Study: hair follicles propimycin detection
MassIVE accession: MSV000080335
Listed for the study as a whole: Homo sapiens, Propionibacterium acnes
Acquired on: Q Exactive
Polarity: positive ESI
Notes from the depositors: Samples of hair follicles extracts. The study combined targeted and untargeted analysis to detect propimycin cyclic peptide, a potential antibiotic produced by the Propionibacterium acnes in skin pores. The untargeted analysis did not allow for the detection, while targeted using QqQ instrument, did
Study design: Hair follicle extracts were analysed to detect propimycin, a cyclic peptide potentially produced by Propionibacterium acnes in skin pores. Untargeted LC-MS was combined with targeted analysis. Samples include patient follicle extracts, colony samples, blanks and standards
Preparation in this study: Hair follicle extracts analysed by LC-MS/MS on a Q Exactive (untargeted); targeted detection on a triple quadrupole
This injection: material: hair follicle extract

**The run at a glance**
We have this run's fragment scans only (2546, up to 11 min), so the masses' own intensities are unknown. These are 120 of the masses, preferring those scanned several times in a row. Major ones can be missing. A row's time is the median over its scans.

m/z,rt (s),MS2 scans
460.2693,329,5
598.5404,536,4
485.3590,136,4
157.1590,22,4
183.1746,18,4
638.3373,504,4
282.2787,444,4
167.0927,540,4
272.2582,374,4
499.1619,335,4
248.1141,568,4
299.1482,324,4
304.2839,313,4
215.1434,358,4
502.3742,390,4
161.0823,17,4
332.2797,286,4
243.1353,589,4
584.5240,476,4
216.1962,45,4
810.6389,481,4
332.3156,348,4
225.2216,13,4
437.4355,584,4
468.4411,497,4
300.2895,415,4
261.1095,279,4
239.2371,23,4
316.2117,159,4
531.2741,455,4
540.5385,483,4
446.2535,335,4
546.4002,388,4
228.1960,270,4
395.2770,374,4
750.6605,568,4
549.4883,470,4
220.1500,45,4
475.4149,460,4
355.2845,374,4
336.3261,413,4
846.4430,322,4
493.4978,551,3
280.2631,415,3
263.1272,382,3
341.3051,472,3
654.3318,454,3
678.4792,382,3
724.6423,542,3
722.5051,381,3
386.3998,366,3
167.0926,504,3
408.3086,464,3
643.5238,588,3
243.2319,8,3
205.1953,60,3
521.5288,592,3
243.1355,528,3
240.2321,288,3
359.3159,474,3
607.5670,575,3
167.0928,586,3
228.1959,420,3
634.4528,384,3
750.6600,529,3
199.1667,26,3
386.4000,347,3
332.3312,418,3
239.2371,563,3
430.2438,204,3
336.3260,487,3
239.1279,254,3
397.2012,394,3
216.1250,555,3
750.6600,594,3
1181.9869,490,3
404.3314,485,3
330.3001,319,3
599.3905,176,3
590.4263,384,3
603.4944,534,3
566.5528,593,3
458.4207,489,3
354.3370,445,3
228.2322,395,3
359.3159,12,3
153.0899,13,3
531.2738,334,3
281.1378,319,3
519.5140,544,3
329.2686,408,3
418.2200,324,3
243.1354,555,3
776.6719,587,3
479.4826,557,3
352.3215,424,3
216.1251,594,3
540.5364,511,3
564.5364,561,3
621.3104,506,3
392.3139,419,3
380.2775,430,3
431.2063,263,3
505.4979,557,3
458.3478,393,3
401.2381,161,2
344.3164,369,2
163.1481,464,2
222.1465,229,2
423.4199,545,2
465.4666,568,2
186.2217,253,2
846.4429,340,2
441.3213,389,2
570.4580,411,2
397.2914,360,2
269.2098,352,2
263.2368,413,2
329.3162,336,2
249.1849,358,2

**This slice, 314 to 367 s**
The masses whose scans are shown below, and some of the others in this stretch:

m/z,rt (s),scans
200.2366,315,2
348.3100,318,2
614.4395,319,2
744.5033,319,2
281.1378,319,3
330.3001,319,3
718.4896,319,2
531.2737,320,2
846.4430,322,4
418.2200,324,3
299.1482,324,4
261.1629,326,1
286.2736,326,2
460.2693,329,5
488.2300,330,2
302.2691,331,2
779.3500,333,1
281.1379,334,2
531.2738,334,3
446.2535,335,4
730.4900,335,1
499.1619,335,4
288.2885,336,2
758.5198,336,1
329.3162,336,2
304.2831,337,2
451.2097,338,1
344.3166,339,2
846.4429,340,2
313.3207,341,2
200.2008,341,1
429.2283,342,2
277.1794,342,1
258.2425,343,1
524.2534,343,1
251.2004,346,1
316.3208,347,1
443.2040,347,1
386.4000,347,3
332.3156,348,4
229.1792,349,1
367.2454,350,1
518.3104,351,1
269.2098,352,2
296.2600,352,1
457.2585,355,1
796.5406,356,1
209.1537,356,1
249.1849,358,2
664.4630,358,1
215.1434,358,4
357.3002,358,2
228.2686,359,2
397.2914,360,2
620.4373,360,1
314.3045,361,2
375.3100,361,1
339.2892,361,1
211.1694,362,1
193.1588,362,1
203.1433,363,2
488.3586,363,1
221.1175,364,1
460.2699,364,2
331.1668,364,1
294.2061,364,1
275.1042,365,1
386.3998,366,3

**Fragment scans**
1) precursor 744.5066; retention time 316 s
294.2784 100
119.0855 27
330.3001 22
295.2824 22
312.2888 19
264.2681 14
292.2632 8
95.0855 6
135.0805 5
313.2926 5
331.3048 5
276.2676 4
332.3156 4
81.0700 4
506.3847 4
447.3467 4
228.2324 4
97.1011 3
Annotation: Fragments with one fitting formula: 119.0855 C9H11+, 95.0855 C7H11+. Candidate ion formulas, none certain: C43H70NO9+, score 0.26. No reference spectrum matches.

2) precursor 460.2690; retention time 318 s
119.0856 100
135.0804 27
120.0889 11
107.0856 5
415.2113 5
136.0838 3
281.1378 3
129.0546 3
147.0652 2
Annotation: Fragments with one fitting formula: 119.0856 C9H11+, 107.0856 C8H11+. Formula: undetermined. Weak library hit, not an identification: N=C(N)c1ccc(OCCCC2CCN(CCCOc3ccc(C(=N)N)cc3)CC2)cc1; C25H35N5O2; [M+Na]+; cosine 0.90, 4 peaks.

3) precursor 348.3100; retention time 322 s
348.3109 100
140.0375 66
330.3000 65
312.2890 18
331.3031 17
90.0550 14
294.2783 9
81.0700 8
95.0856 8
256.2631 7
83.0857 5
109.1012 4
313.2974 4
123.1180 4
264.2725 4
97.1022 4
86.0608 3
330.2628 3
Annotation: Likely formula C19H41NO4 ([M+H]+, ion C19H42NO4+).
Annotated peaks: 81.0700 C6H9+; 83.0857 C6H11+; 86.0608 C4H8NO+; 90.0550 C3H8NO2+; 95.0856 C7H11+; 97.1022 C7H13+; 109.1012 C8H13+; 256.2631 C16H34NO+; 294.2783 C19H36NO+; 312.2890 C19H38NO2+; 330.3000 C19H40NO3+; 348.3109 C19H42NO4+ precursor

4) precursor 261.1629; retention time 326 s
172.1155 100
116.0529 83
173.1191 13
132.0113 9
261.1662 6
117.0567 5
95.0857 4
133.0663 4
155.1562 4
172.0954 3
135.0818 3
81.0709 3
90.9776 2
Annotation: Candidate ion formulas, none certain: C12H25N2O2S+, score 0.71. Top candidate: [M+H]+ of C12H24N2O2S. If C12H25N2O2S+: fragments: 172.1155 C9H18NS+, 132.0113 C4H6NO2S+, 116.0529 C5H10NS+. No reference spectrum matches.

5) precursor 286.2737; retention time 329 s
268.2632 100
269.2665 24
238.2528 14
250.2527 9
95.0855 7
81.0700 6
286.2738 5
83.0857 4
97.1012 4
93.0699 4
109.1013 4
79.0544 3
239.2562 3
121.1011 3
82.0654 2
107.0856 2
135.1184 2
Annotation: Likely formula C17H35NO2 ([M+H]+, ion C17H36NO2+). Likely class: Organooxygen compounds.
Annotated peaks: 81.0700 C6H9+; 83.0857 C6H11+; 95.0855 C7H11+; 238.2528 C16H32N+; 250.2527 C17H32N+; 268.2632 C17H34NO+; 286.2738 C17H36NO2+ precursor

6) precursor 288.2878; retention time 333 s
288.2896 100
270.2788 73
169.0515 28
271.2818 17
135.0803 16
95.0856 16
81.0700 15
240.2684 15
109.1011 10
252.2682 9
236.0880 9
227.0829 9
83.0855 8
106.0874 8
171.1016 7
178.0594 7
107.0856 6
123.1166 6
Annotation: Best ion formula, uncertain: C17H38NO2+. This scan alone may not settle the call.
Annotated peaks: 81.0700 C6H9+; 83.0855 C6H11+; 95.0856 C7H11+; 107.0856 C8H11+; 109.1011 C8H13+; 240.2684 C16H34N+; 252.2682 C17H34N+; 270.2788 C17H36NO+; 288.2896 C17H38NO2+ precursor

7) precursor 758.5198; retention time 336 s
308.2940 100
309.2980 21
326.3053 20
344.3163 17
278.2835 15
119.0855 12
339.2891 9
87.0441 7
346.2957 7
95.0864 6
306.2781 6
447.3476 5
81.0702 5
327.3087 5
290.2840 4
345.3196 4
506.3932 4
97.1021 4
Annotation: Fragments with one fitting formula: 119.0855 C9H11+, 95.0864 C7H11+, 87.0441 C4H7O2+, 81.0702 C6H9+. Formula: undetermined. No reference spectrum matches.

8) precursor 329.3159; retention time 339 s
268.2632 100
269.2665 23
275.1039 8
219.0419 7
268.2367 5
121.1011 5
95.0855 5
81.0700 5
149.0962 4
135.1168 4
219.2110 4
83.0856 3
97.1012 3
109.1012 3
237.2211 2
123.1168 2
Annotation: [M+H]+ of C19H40N2O2; a weak lead is N,N-dimethyl-3-(tetradecanoylamino)propan-1-amine oxide, CCCCCCCCCCCCCC(=O)NCCC[N+](C)(C)[O-] or something close to it.
Annotated peaks: 81.0700 C6H9+; 95.0855 C7H11+; 149.0962 C10H13O+; 268.2632 C17H34NO+

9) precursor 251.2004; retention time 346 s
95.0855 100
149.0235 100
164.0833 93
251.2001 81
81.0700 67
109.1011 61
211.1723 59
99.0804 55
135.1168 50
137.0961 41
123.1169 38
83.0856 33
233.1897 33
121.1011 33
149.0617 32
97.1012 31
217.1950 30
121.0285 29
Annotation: The ion is C16H27O2+.
Annotated peaks: 81.0700 C6H9+; 83.0856 C6H11+; 95.0855 C7H11+; 97.1012 C7H13+; 99.0804 C6H11O+; 109.1011 C8H13+; 137.0961 C9H13O+; 233.1897 C16H25O+; 251.2001 C16H27O2+ precursor

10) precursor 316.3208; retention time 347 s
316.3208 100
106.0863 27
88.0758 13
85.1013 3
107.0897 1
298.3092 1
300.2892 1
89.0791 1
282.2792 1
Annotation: The ion is C19H42NO2+.
Annotated peaks: 85.1013 C6H13+; 298.3092 C19H40NO+; 316.3208 C19H42NO2+ precursor

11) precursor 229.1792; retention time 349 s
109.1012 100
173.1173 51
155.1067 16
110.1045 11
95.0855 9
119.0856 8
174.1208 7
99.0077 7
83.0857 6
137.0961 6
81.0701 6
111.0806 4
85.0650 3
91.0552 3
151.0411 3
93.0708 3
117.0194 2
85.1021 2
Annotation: Likely formula C13H24O3 ([M+H]+, ion C13H25O3+). Likely class: Fatty Acyls.
Annotated peaks: 81.0701 C6H9+; 83.0857 C6H11+; 95.0855 C7H11+; 109.1012 C8H13+; 119.0856 C9H11+; 155.1067 C9H15O2+; 173.1173 C9H17O3+
Chance of each structure for C13H24O3 [M+H]+: butyl 9-oxononanoate, CCCCOC(=O)CCCCCCCC=O (0.15); butyl 8-oxononanoate, CCCCOC(=O)CCCCCCC(C)=O (0.05); not listed (0.80)

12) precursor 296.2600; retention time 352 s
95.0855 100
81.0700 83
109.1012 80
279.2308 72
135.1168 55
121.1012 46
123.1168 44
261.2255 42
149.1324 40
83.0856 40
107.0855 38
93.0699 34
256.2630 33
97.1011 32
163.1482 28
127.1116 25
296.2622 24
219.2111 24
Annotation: Best ion formula, uncertain: C18H34NO2+.
Annotated peaks: 81.0700 C6H9+; 83.0856 C6H11+; 93.0699 C7H9+; 95.0855 C7H11+; 97.1011 C7H13+; 107.0855 C8H11+; 109.1012 C8H13+; 127.1116 C8H15O+; 149.1324 C11H17+; 163.1482 C12H19+; 219.2111 C16H27+; 279.2308 C18H31O2+

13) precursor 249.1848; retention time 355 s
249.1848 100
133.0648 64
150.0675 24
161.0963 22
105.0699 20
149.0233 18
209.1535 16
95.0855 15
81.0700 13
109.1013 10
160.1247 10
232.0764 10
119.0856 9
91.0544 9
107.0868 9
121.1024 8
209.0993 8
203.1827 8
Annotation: The ion is C16H25O2+.
Annotated peaks: 81.0700 C6H9+; 91.0544 C7H7+; 95.0855 C7H11+; 105.0699 C8H9+; 109.1013 C8H13+; 119.0856 C9H11+; 133.0648 C9H9O+; 150.0675 C9H10O2+•; 160.1247 C12H16+•; 161.0963 C11H13O+; 209.1535 C13H21O2+; 249.1848 C16H25O2+ precursor

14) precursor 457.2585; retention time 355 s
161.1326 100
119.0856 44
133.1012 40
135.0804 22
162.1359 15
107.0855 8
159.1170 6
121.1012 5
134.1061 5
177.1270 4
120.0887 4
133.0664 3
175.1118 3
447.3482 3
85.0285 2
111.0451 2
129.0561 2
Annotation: Best ion formula, uncertain: C27H37O6+. Another ion of the same compound would help confirm this.
Annotated peaks: 107.0855 C8H11+; 119.0856 C9H11+; 133.1012 C10H13+; 135.0804 C9H11O+; 159.1170 C12H15+; 161.1326 C12H17+

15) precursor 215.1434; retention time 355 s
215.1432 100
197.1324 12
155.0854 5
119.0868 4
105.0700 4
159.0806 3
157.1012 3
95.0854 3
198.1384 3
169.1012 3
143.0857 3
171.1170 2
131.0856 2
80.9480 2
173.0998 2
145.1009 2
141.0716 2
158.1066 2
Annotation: Likely formula C15H18O ([M+H]+, ion C15H19O+).
Annotated peaks: 95.0854 C7H11+; 105.0700 C8H9+; 131.0856 C10H11+; 143.0857 C11H11+; 145.1009 C11H13+; 155.0854 C12H11+; 157.1012 C12H13+; 159.0806 C11H11O+; 169.1012 C13H13+; 171.1170 C13H15+; 197.1324 C15H17+; 215.1432 C15H19O+ precursor

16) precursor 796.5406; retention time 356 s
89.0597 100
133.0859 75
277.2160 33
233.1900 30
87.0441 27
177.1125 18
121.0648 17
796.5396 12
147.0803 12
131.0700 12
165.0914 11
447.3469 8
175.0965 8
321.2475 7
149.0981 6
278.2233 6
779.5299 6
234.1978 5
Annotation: Likely formula C40H74O14 ([M+NH4]+, ion C40H78NO14+).
Annotated peaks: 87.0441 C4H7O2+; 89.0597 C4H9O2+; 121.0648 C8H9O+; 131.0700 C6H11O3+; 133.0859 C6H13O3+; 147.0803 C10H11O+; 165.0914 C10H13O2+; 175.0965 C8H15O4+; 177.1125 C8H17O4+; 233.1900 C16H25O+; 277.2160 C18H29O2+; 796.5396 C40H78NO14+ precursor
Chance of each structure for C40H74O14 [M+NH4]+: Triton X-100.13, CC(C)(C)CC(C)(C)c1ccc(OCCOCCOCCOCCOCCOCCOCCOCCOCCOCCOCCOCCOCCO)cc1 (0.48); CCCCCCCCc1ccc(OCCOCCOCCOCCOCCOCCOCCOCCOCCOCCOCCOCCOCCO)cc1 (0.15); not listed (0.37)

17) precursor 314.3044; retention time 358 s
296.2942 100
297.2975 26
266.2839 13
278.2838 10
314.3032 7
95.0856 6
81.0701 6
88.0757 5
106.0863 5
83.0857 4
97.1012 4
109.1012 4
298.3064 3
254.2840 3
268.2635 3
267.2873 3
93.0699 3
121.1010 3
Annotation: Likely formula C19H39NO2 ([M+H]+, ion C19H40NO2+).
Annotated peaks: 81.0701 C6H9+; 83.0857 C6H11+; 88.0757 C4H10NO+; 95.0856 C7H11+; 106.0863 C4H12NO2+; 266.2839 C18H36N+; 278.2838 C19H36N+; 296.2942 C19H38NO+; 314.3032 C19H40NO2+ precursor

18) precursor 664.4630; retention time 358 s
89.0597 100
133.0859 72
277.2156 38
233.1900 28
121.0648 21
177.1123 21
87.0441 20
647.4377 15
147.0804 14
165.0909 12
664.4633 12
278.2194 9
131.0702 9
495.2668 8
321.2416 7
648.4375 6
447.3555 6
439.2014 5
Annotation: Likely formula C34H62O11 ([M+NH4]+, ion C34H66NO11+).
Annotated peaks: 87.0441 C4H7O2+; 89.0597 C4H9O2+; 121.0648 C8H9O+; 131.0702 C6H11O3+; 133.0859 C6H13O3+; 147.0804 C10H11O+; 165.0909 C10H13O2+; 177.1123 C8H17O4+; 233.1900 C16H25O+; 277.2156 C18H29O2+; 321.2416 C20H33O3+; 647.4377 C34H63O11+; 664.4633 C34H66NO11+ precursor
Chance of each structure for C34H62O11 [M+NH4]+: Oxtoxynol-10, CC(C)(C)CC(C)(C)c1ccc(OCCOCCOCCOCCOCCOCCOCCOCCOCCOCCO)cc1 (0.48); CCCCCCCCc1ccc(OCCOCCOCCOCCOCCOCCOCCOCCOCCOCCO)cc1 (0.10); not listed (0.42)

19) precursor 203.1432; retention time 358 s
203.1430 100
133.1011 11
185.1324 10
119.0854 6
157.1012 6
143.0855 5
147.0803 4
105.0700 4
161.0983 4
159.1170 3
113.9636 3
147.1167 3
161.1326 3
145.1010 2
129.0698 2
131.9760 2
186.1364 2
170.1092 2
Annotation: The ion is C14H19O+.
Annotated peaks: 105.0700 C8H9+; 119.0854 C9H11+; 129.0698 C10H9+; 133.1011 C10H13+; 143.0855 C11H11+; 145.1010 C11H13+; 147.0803 C10H11O+; 147.1167 C11H15+; 157.1012 C12H13+; 159.1170 C12H15+; 161.1326 C12H17+; 170.1092 C13H14+•; 185.1324 C14H17+; 203.1430 C14H19O+ precursor

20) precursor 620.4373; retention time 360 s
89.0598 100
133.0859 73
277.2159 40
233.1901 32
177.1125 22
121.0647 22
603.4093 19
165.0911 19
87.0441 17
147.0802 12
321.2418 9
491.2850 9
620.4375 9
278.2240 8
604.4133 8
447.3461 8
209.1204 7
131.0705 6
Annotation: Tentatively Igepal CA, CC(C)(C)CC(C)(C)c1ccc(OCCOCCOCCOCCOCCOCCOCCOCCOCCO)cc1 (C32H58O10, [M+NH4]+).
Annotated peaks: 87.0441 C4H7O2+; 89.0598 C4H9O2+; 121.0647 C8H9O+; 131.0705 C6H11O3+; 133.0859 C6H13O3+; 147.0802 C10H11O+; 165.0911 C10H13O2+; 177.1125 C8H17O4+; 233.1901 C16H25O+; 277.2159 C18H29O2+; 321.2418 C20H33O3+; 491.2850 C24H43O10+; 603.4093 C32H59O10+; 620.4375 C32H62NO10+ precursor
Chance of each structure for C32H58O10 [M+NH4]+: Igepal CA, CC(C)(C)CC(C)(C)c1ccc(OCCOCCOCCOCCOCCOCCOCCOCCOCCO)cc1 (0.56); CCCCCCCCc1ccc(OCCOCCOCCOCCOCCOCCOCCOCCOCCO)cc1 (0.13); not listed (0.31)

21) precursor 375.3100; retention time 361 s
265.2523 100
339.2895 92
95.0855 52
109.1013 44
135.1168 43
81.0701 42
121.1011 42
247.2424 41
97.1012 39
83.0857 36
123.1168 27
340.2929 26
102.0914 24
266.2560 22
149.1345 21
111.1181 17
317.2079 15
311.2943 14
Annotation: Likely the lipid MG 18:0;O (C21H42O5, [M+H]+).
Annotated peaks: 81.0701 C6H9+; 83.0857 C6H11+; 95.0855 C7H11+; 97.1012 C7H13+; 109.1013 C8H13+; 247.2424 C18H31+; 265.2523 C18H33O+; 311.2943 C20H39O2+; 339.2895 C21H39O3+

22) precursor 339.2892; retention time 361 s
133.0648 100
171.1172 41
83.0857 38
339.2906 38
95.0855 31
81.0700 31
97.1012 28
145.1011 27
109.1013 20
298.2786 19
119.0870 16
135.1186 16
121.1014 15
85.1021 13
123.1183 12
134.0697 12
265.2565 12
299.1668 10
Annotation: Elutes with scan 21, and the two masses fit one molecule, C21H42O5, as [M+H]+ there and [M+H-2H2O]+ here. So this ion is probably C21H39O3+.
Annotated peaks: 81.0700 C6H9+; 83.0857 C6H11+; 85.1021 C6H13+; 95.0855 C7H11+; 97.1012 C7H13+; 109.1013 C8H13+; 133.0648 C9H9O+; 145.1011 C11H13+; 171.1172 C13H15+; 339.2906 C21H39O3+ precursor

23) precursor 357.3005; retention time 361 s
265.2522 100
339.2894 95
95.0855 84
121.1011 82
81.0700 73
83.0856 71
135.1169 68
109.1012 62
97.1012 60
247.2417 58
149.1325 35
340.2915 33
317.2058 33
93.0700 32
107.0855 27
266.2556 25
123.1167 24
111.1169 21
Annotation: Elutes with scan 21, and the two masses fit one molecule, C21H42O5, as [M+H]+ there and [M+H-H2O]+ here. From this scan alone: [M+H]+ of MG 18:1, C21H40O4; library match, given at the level the spectrum supports. Double-bond position and branching are not determined.
Annotated peaks: 81.0700 C6H9+; 83.0856 C6H11+; 93.0700 C7H9+; 95.0855 C7H11+; 97.1012 C7H13+; 107.0855 C8H11+; 109.1012 C8H13+; 111.1169 C8H15+; 149.1325 C11H17+; 247.2417 C18H31+; 265.2522 C18H33O+; 339.2894 C21H39O3+

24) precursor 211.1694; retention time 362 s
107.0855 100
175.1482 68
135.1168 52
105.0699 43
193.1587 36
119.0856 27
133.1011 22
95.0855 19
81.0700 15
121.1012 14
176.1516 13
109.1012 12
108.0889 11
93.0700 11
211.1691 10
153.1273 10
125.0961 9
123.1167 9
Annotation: Likely formula C13H22O2 ([M+H]+, ion C13H23O2+).
Annotated peaks: 81.0700 C6H9+; 93.0700 C7H9+; 95.0855 C7H11+; 105.0699 C8H9+; 107.0855 C8H11+; 109.1012 C8H13+; 125.0961 C8H13O+; 133.1011 C10H13+; 153.1273 C10H17O+; 175.1482 C13H19+; 193.1587 C13H21O+; 211.1691 C13H23O2+ precursor

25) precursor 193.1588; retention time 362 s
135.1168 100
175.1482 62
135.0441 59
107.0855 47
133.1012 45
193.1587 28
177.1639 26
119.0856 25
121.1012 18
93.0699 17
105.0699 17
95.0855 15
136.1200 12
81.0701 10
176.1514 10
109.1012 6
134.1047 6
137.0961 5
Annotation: Comes out with scan 24, and the two masses fit one molecule, C13H22O2, as [M+H]+ there and [M+H-H2O]+ here. The ion is then C13H21O+.
Annotated peaks: 81.0701 C6H9+; 93.0699 C7H9+; 95.0855 C7H11+; 105.0699 C8H9+; 107.0855 C8H11+; 109.1012 C8H13+; 119.0856 C9H11+; 133.1012 C10H13+; 137.0961 C9H13O+; 175.1482 C13H19+; 193.1587 C13H21O+ precursor

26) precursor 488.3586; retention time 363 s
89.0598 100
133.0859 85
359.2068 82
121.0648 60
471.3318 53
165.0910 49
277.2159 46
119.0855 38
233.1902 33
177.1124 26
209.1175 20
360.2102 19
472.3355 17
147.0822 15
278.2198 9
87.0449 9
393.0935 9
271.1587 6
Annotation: Likely CC(C)(C)CC(C)(C)c1ccc(OCCOCCOCCOCCOCCOCCO)cc1 (C26H46O7, [M+NH4]+).
Annotated peaks: 87.0449 C4H7O2+; 119.0855 C9H11+; 121.0648 C8H9O+; 165.0910 C10H13O2+; 209.1175 C12H17O3+; 233.1902 C16H25O+ (piece *CCOc1ccc(C(C)(C)CC(C)(C)C)cc1); 359.2068 C18H31O7+ (piece *c1ccc(OCCOCCOCCOCCOCCOCCO)cc1); 471.3318 C26H47O7+
Chance of each structure for C26H46O7 [M+NH4]+: CC(C)(C)CC(C)(C)c1ccc(OCCOCCOCCOCCOCCOCCO)cc1 (0.76); not listed (0.24)

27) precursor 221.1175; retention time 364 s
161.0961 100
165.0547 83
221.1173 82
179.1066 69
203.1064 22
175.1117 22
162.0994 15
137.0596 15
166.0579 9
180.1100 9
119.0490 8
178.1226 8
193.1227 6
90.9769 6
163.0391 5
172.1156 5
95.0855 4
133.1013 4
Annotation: The ion is C13H17O3+.
Annotated peaks: 95.0855 C7H11+; 119.0490 C8H7O+; 133.1013 C10H13+; 137.0596 C8H9O2+; 161.0961 C11H13O+; 163.0391 C9H7O3+; 165.0547 C9H9O3+; 175.1117 C12H15O+; 179.1066 C11H15O2+; 193.1227 C12H17O2+; 203.1064 C13H15O2+; 221.1173 C13H17O3+ precursor

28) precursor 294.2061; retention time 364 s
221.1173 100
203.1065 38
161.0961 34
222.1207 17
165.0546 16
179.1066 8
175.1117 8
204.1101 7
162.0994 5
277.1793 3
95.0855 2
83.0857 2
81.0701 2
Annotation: The ion is C17H28NO3+.
Annotated peaks: 161.0961 C11H13O+; 165.0546 C9H9O3+; 175.1117 C12H15O+; 179.1066 C11H15O2+; 221.1173 C13H17O3+

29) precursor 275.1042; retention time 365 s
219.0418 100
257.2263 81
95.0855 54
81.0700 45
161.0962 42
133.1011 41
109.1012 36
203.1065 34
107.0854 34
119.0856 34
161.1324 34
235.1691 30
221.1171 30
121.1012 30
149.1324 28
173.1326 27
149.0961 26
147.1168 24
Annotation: Neutral losses: C4H8 to 219.0418. Fragments with one fitting formula: 161.1324 C12H17+, 149.1324 C11H17+, 147.1168 C11H15+, 133.1011 C10H13+, 119.0856 C9H11+, 109.1012 C8H13+, 107.0854 C8H11+, 95.0855 C7H11+, 81.0700 C6H9+. Formula: undetermined. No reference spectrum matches.

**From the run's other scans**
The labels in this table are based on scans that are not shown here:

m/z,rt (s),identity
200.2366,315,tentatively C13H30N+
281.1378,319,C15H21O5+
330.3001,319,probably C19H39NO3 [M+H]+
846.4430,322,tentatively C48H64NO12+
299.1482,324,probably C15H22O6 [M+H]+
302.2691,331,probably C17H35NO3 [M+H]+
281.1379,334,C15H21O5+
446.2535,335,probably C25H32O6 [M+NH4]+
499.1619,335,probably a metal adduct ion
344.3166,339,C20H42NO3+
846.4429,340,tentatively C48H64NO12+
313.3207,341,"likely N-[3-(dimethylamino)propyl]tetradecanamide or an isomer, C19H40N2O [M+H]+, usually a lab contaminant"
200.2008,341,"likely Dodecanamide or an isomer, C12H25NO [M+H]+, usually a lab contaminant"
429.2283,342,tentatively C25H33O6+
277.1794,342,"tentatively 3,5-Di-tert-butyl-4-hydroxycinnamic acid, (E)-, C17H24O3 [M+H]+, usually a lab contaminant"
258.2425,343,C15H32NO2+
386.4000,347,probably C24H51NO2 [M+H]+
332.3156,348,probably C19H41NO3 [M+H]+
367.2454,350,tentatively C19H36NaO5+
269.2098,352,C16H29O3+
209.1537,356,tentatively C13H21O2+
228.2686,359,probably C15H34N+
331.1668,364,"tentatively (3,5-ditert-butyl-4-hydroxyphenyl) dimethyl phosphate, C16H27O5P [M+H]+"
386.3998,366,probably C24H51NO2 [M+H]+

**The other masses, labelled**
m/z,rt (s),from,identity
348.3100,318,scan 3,probably C19H41NO4 [M+H]+
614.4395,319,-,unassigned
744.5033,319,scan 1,unassigned
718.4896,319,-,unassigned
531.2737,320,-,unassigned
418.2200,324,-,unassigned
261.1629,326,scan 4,unassigned
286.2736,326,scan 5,probably C17H35NO2 [M+H]+
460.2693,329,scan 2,unassigned
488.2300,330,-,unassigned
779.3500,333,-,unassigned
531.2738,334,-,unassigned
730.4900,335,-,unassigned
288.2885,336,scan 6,tentatively C17H38NO2+
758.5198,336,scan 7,unassigned
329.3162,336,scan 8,"tentatively N,N-dimethyl-3-(tetradecanoylamino)propan-1-amine oxide or an isomer, C19H40N2O2 [M+H]+, usually a lab contaminant"
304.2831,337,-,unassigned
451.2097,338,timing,probably [M+Na]+ of the molecule that gives 446.2535 (C25H32O6)
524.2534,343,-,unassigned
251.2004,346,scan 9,C16H27O2+
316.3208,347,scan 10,C19H42NO2+
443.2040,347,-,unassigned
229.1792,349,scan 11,probably C13H24O3 [M+H]+
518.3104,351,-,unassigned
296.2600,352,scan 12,tentatively C18H34NO2+
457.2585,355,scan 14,tentatively C27H37O6+
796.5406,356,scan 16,"probably C40H74O14 [M+NH4]+, in a PEG-type series, so probably a contaminant"
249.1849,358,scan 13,C16H25O2+
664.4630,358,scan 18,"probably C34H62O11 [M+NH4]+, in a PEG-type series, so probably a contaminant"
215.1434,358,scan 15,probably C15H18O [M+H]+
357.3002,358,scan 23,"putatively MG 18:1, C21H40O4 [M+H]+"
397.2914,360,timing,probably [M+Na]+ of the molecule that gives 375.3100 (likely MG 18:0;O)
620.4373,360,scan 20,"tentatively Igepal CA, C32H58O10 [M+NH4]+, usually a lab contaminant"
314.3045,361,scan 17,probably C19H39NO2 [M+H]+
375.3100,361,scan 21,"likely MG 18:0;O, C21H42O5 [M+H]+"
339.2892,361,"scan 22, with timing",probably [M+H-H2O]+ of the molecule that gives 357.3002 (putatively MG 18:1)
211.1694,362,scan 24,probably C13H22O2 [M+H]+
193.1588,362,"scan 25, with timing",probably [M+H-H2O]+ of the molecule that gives 211.1694 (C13H22O2)
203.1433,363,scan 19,C14H19O+
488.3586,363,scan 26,"likely CC(C)(C)CC(C)(C)c1ccc(OCCOCCOCCOCCOCCOCCO)cc1, C26H46O7 [M+NH4]+, usually a lab contaminant"
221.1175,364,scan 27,C13H17O3+
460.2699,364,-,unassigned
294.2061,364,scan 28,C17H28NO3+
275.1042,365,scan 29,unassigned

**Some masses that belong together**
- At 335 s, 2 masses probably come from one molecule, C25H32O6: 446.2535 [M+NH4]+ and 451.2097 [M+Na]+.
- At 358 s, 2 masses probably come from one molecule, putatively MG 18:1 (C21H40O4): 357.3002 [M+H]+ and 339.2892 [M+H-H2O]+.
- At 361 s, 2 masses probably come from one molecule, likely MG 18:0;O (C21H42O5): 375.3100 [M+H]+ and 397.2914 [M+Na]+.
- At 362 s, 2 masses probably come from one molecule, C13H22O2: 211.1694 [M+H]+ and 193.1588 [M+H-H2O]+.